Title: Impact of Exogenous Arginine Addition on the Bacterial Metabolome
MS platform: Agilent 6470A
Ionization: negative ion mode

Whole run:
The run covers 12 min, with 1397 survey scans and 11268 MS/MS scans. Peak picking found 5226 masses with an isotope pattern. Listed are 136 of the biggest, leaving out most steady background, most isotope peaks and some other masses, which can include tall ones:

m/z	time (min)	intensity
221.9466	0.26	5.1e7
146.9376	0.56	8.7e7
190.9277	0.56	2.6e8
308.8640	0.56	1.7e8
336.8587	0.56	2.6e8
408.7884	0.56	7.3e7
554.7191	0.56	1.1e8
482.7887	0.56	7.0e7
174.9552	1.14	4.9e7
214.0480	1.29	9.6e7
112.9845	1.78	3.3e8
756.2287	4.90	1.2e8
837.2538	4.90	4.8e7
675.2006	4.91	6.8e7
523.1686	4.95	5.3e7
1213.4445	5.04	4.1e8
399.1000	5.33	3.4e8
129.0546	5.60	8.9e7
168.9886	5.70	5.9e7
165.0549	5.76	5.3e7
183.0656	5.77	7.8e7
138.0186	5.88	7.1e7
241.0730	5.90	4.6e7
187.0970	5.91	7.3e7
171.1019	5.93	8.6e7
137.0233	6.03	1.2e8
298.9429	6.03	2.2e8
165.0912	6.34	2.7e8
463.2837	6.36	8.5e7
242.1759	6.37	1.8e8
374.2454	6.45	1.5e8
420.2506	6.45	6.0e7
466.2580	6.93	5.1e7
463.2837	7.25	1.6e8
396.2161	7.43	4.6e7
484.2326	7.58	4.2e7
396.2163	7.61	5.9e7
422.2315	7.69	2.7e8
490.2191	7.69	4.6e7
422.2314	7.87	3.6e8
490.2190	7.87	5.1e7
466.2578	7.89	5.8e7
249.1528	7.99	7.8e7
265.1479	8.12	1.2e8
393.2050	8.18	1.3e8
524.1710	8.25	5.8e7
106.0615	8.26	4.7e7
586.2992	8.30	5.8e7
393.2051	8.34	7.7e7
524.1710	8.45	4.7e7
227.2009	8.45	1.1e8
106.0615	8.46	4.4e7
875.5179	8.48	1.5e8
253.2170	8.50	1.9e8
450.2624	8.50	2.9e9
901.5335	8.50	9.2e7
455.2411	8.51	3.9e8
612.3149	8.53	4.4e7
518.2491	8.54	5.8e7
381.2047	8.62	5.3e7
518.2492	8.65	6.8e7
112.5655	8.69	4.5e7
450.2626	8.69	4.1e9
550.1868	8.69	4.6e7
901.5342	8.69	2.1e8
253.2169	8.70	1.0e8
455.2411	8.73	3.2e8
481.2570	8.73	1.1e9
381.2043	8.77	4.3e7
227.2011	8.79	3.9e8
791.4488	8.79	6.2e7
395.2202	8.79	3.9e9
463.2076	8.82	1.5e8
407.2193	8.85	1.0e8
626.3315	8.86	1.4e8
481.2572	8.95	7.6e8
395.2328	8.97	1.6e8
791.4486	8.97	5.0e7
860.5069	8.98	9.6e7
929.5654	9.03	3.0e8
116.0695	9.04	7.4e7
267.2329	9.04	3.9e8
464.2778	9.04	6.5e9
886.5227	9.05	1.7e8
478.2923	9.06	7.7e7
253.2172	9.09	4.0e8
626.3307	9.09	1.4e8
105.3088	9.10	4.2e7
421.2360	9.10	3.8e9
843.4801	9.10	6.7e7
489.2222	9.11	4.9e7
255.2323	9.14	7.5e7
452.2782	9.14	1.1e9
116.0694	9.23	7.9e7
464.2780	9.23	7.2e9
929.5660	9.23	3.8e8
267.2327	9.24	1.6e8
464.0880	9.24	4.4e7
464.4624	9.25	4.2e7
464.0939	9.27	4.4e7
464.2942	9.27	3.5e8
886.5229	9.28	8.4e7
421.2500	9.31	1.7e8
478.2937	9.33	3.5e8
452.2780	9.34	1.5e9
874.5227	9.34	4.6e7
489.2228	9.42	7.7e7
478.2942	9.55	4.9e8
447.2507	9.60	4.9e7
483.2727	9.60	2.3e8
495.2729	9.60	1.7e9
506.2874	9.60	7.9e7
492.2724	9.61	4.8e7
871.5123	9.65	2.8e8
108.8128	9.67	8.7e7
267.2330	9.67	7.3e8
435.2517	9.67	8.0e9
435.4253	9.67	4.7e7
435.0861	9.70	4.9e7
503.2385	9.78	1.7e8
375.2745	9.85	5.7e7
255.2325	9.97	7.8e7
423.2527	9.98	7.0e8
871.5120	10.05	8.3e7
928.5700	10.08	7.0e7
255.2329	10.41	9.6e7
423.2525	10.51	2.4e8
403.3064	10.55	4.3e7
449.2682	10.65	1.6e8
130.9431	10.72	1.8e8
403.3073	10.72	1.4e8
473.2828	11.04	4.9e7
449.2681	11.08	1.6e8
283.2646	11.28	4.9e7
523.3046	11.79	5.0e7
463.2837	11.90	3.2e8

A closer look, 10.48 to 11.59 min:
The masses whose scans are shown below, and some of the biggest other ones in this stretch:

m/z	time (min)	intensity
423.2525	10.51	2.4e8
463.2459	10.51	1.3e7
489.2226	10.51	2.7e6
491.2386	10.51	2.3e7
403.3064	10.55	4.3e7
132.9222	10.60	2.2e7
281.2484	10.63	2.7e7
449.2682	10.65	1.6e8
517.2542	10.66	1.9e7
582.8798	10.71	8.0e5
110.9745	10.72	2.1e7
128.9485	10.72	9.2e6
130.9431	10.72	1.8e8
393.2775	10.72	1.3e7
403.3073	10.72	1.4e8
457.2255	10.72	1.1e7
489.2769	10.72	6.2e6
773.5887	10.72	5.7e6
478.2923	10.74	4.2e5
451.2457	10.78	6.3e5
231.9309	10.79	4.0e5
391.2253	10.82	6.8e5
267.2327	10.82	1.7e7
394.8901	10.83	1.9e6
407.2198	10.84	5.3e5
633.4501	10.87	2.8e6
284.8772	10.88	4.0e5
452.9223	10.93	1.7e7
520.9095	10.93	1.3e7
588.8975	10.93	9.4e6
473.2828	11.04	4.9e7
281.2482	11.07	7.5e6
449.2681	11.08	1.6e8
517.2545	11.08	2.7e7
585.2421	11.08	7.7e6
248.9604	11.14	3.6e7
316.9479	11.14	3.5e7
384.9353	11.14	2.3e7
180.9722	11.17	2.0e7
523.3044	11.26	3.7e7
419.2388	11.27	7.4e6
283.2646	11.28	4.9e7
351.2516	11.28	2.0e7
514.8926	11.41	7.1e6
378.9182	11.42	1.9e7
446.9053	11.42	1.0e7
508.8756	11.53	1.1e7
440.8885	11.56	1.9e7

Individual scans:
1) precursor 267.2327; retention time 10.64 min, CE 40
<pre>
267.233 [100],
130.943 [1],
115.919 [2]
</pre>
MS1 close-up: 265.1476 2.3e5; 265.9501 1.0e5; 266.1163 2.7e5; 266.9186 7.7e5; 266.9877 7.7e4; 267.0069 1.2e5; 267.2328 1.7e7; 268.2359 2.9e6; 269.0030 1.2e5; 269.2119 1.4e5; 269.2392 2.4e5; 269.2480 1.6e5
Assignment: Ion formula probably C17H31O2-. Possibly formed in the source.

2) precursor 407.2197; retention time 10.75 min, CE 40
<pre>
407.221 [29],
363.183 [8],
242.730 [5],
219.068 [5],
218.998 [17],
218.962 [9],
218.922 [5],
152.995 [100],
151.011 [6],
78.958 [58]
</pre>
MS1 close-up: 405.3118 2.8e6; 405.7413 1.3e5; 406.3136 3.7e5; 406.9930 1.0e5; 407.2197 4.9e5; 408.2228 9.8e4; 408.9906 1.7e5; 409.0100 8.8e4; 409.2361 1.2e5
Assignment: Tentatively the lipid LPA 16:1 (C19H37O7P, [M-H]-). (p = 0.63).
Peak assignments:
  407.221 C19H36O7P- (precursor)
  152.995 C3H6O5P-
  78.958 O3P-

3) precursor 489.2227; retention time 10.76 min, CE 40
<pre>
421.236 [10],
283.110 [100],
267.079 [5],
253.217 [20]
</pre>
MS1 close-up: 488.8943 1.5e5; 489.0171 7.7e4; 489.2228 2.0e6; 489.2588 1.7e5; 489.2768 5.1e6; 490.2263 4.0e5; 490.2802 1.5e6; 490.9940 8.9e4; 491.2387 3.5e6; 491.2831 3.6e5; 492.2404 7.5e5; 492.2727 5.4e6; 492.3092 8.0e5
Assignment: Ion formula probably C21H39NaO9P-. This ion alone may not settle the call. The spectrum may be mixed.

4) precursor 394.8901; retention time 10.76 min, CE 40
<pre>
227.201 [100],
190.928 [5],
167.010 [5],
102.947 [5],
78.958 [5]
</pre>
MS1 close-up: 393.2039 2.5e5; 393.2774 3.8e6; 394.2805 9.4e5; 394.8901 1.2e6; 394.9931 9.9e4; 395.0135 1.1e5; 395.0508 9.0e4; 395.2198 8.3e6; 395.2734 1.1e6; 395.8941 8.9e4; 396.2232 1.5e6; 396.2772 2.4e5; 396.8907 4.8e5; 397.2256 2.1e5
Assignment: Reads as inorganic or metal-containing ion. A better scan would help confirm this. (p = 0.78) The spectrum may be mixed.

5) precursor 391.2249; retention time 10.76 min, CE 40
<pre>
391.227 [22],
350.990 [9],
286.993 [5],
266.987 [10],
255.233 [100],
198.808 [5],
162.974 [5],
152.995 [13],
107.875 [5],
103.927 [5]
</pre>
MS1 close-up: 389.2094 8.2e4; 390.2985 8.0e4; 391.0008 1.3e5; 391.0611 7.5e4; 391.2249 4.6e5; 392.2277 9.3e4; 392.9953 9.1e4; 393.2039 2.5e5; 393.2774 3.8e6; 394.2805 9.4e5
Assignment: [M-H]- of C19H37O6P; a weak lead is CPA(16:0/0:0), CCCCCCCCCCCCCCCC(=O)OCC1COP(=O)(O)O1 or something close to it. (p = 0.57). Class: Glycerophospholipids. A better scan would help confirm this.
Peak assignments:
  391.227 C19H36O6P- (precursor)
  255.233 C16H31O2-
  152.995 C3H6O5P-

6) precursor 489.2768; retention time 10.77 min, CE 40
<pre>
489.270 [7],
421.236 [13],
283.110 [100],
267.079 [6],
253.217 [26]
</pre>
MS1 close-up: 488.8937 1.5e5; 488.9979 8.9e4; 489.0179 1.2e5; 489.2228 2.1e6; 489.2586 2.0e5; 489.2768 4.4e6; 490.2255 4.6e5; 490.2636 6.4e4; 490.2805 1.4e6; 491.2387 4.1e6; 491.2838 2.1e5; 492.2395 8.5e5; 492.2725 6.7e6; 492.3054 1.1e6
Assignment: Ion C28H42O5P-, likely [M-H]- of C28H43O5P; structure open. A better scan would help confirm this. (p = 0.72).
Peak assignments:
  489.270 C28H42O5P- (precursor)
  283.110 C14H20O4P-
  253.217 C16H29O2-

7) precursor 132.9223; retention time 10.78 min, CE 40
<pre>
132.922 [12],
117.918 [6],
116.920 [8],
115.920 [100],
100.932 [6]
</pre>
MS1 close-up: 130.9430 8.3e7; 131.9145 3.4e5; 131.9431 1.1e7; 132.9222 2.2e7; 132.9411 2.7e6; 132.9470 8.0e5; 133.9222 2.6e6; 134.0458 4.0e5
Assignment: Reads as inorganic or metal-containing ion. A better scan would help confirm this. (p = 0.68)

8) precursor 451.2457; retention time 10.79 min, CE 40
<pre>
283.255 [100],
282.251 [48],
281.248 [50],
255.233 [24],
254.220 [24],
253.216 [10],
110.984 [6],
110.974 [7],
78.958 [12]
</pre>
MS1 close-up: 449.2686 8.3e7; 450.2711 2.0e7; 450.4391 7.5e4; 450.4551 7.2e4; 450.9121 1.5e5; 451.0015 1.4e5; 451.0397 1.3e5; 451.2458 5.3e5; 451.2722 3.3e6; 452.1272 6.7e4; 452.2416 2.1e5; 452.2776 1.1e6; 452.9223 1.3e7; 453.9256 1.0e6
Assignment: Tentatively the lipid PA 18:0 (C21H41O8P, [M-H]-). (p = 0.61) The spectrum may be mixed.
Peak assignments:
  281.248 C18H33O2-
  255.233 C16H31O2-
  253.216 C16H29O2-
  110.984 CH4O4P-
  78.958 O3P-

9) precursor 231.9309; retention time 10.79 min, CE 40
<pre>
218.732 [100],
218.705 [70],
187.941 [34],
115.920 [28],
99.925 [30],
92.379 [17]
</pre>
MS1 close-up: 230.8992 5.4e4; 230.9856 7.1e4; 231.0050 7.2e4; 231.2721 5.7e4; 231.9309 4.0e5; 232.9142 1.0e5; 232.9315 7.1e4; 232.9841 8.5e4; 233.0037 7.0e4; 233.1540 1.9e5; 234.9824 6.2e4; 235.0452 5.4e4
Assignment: Reads as inorganic or metal-containing ion. A better scan would help confirm this. (p = 0.78)

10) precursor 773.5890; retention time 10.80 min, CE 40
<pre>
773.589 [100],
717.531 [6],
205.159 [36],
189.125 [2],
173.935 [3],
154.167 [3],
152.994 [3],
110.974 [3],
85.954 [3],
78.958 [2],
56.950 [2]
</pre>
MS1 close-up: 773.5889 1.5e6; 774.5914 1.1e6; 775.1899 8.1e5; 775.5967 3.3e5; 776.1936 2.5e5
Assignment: [M-H]- of C54H78O3; a weak lead is Irganox 1330, Cc1c(Cc2cc(C(C)(C)C)c(O)c(C(C)(C)C)c2)c(C)c(Cc2cc(C(C)(C)C)c(O)c(C(C)(C)C)c2)c(C)c1Cc1cc(C(C)(C)C)c(O)c(C(C)(C)C)c1 or something close to it. A better scan would help confirm this. (p = 0.67).
Structure candidates for C54H78O3 [M-H]-, most likely first:
  Irganox 1330, Cc1c(Cc2cc(C(C)(C)C)c(O)c(C(C)(C)C)c2)c(C)c(Cc2cc(C(C)(C)C)c(O)c(C(C)(C)C)c2)c(C)c1Cc1cc(C(C)(C)C)c(O)c(C(C)(C)C)c1 (24%)
  Cc1c(Cc2c(C(C)(C)C)cc(O)cc2C(C)(C)C)c(C)c(Cc2c(C(C)(C)C)cc(O)cc2C(C)(C)C)c(C)c1Cc1c(C(C)(C)C)cc(O)cc1C(C)(C)C (3%)
  something else (73%)
Peak assignments:
  773.589 C54H77O3- (precursor)
  205.159 C14H21O-

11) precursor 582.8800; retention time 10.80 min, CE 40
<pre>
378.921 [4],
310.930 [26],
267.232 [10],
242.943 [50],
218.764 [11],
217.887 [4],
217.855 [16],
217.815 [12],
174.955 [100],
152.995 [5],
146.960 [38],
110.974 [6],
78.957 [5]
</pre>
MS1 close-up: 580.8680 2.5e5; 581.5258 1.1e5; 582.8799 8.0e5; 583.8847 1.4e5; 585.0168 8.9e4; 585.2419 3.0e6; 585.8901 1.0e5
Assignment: Reads as inorganic or metal-containing ion. (p = 0.80)

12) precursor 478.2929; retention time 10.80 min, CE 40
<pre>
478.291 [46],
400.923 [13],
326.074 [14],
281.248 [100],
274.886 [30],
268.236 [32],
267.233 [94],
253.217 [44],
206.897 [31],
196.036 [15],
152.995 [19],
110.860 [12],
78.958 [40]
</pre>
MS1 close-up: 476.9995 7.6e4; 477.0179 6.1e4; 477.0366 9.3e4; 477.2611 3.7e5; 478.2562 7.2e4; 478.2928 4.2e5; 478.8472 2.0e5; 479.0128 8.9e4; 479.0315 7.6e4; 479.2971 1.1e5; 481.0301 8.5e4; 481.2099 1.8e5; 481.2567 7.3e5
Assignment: Ion C23H45NO7P-, likely [M-H]- of C23H46NO7P; structure open. (p = 0.95) Class: Glycerophospholipids. The spectrum may be mixed.
Peak assignments:
  478.291 C23H45NO7P- (precursor)
  281.248 C18H33O2-
  267.233 C17H31O2-
  253.217 C16H29O2-
  196.036 C5H11NO5P-
  152.995 C3H6O5P-
  78.958 O3P-

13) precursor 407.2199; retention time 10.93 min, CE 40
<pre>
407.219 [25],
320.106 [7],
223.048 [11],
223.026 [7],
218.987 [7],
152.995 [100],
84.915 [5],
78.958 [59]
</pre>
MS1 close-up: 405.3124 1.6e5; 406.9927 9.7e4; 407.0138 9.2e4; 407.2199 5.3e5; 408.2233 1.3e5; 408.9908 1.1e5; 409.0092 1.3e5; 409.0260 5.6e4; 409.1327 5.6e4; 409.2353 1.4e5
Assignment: Probably LPA 16:1, C19H37O7P, as [M-H]-. (p = 0.84).
Peak assignments:
  407.219 C19H36O7P- (precursor)
  152.995 C3H6O5P-
  78.958 O3P-

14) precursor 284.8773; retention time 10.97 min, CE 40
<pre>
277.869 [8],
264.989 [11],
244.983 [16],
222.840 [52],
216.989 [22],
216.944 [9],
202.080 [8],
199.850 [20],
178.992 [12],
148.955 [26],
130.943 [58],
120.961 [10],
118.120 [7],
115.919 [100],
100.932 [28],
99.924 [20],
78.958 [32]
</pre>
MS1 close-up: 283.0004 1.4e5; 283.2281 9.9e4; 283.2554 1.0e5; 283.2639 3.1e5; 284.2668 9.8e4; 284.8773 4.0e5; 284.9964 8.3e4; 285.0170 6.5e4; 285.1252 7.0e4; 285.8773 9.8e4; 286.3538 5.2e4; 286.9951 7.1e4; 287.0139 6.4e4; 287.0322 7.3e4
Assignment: Reads as inorganic or metal-containing ion. (p = 0.80)

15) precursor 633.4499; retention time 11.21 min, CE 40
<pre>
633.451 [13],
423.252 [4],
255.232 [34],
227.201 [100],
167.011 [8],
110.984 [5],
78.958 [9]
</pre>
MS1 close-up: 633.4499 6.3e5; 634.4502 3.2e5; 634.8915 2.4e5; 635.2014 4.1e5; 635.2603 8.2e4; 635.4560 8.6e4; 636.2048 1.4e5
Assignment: Ion C34H66O8P-, likely [M-H]- of C34H67O8P; structure open. (p = 0.97). Class: Glycerophospholipids.
Structure candidates for C34H67O8P [M-H]-, most likely first:
  CCCCCCCCCCCCCCCC(=O)OCC(COP(=O)(O)OC)OC(=O)CCCCCCCCCCCCC (28%)
  CCCCCCCCCCCCCCCC(=O)OC(COC(=O)CCCCCCCCCCCCC)COP(=O)(O)OC (22%)
  something else (50%)
Peak assignments:
  633.451 C34H66O8P- (precursor)
  423.252 C20H40O7P-
  255.232 C16H31O2-
  227.201 C14H27O2-
  167.011 C4H8O5P-
  110.984 CH4O4P-
  78.958 O3P-

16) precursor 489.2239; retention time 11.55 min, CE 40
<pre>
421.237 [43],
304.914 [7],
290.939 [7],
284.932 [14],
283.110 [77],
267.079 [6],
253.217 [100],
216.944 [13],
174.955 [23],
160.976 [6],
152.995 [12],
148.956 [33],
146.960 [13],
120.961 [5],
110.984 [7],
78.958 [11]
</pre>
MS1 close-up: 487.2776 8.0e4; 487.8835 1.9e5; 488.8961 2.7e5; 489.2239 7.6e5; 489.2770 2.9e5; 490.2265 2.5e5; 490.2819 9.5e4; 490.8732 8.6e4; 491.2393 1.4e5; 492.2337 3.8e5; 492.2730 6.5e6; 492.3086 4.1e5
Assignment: Tentatively the lipid LPA 17:1 (C20H39O7P, [M-H+HCOONa]-). This ion alone may not settle the call. (p = 0.52).
Peak assignments:
  253.217 C16H29O2-
  78.958 O3P-

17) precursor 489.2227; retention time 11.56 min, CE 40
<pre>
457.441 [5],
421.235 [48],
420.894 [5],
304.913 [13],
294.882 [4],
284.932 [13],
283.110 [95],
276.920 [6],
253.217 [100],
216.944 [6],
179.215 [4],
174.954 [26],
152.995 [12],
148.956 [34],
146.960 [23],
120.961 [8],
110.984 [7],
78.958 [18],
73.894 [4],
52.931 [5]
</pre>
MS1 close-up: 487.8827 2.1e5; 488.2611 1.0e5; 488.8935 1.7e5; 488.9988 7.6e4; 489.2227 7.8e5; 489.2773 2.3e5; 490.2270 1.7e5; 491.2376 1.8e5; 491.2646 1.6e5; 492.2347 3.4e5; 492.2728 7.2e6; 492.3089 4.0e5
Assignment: Tentatively the lipid LPA 17:1 (C20H39O7P, [M-H+HCOONa]-). This ion alone may not settle the call. (p = 0.65).
Peak assignments:
  421.235 C20H38O7P- (CHNaO2 lost)
  253.217 C16H29O2-
  78.958 O3P-

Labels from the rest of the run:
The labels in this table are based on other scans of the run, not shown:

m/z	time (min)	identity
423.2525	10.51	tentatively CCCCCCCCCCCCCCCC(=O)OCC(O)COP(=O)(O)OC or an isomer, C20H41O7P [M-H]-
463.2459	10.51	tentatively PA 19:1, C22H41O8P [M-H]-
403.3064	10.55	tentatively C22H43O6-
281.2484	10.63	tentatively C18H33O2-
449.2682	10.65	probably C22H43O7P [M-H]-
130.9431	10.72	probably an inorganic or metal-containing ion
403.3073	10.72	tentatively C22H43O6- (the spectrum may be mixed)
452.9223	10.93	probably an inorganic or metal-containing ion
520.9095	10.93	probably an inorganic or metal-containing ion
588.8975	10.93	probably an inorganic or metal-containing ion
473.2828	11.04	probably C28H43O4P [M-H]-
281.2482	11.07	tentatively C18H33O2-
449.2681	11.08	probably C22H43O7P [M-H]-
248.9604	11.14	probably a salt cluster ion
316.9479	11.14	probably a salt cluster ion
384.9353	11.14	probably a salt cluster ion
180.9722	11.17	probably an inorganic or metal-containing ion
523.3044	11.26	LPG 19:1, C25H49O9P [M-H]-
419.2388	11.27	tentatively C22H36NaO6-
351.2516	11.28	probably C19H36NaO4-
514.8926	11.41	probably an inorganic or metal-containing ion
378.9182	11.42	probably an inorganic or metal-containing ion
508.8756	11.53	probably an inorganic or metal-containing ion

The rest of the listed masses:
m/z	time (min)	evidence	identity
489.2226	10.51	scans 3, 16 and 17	tentatively LPA 17:1, C20H39O7P [M-H+HCOONa]-
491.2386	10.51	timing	probably [M-H+HCOONa]- of the molecule that gives 423.2525 (tentatively CCCCCCCCCCCCCCCC(=O)OCC(O)COP(=O)(O)OC or an isomer)
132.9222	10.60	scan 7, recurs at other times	probably an inorganic or metal-containing ion (perhaps background, or a peak's tail)
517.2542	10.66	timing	probably [M-H+HCOONa]- of the molecule that gives 449.2682 (C22H43O7P)
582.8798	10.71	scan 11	probably an inorganic or metal-containing ion
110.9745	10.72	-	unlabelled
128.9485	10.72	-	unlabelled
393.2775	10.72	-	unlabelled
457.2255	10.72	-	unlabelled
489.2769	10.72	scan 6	probably C28H43O5P [M-H]-
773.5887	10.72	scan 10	tentatively Irganox 1330 or an isomer, C54H78O3 [M-H]-, usually a lab contaminant
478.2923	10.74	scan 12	probably C23H46NO7P [M-H]- (the spectrum may be mixed)
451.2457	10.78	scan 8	tentatively PA 18:0, C21H41O8P [M-H]- (the spectrum may be mixed)
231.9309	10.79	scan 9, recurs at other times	probably an inorganic or metal-containing ion (perhaps background, or a peak's tail)
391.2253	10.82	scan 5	tentatively CPA(16:0/0:0) or an isomer, C19H37O6P [M-H]-
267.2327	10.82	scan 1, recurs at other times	tentatively C17H31O2- (perhaps background, or a peak's tail)
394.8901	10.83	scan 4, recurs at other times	probably an inorganic or metal-containing ion (perhaps background, or a peak's tail)
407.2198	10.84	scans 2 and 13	likely LPA 16:1, C19H37O7P [M-H]-
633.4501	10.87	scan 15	probably C34H67O8P [M-H]-
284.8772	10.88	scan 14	probably an inorganic or metal-containing ion
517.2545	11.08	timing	probably [M-H+HCOONa]- of the molecule that gives 449.2681 (C22H43O7P)
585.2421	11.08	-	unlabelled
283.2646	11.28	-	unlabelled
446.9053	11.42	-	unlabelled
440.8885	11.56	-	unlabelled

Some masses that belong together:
- At 10.51 min, 2 masses probably come from one molecule, tentatively CCCCCCCCCCCCCCCC(=O)OCC(O)COP(=O)(O)OC or an isomer (C20H41O7P): 423.2525 [M-H]- and 491.2386 [M-H+HCOONa]-.
- At 10.65 min, 2 masses probably come from one molecule, C22H43O7P: 449.2682 [M-H]- and 517.2542 [M-H+HCOONa]-.
- At 11.08 min, 2 masses probably come from one molecule, C22H43O7P: 449.2681 [M-H]- and 517.2545 [M-H+HCOONa]-.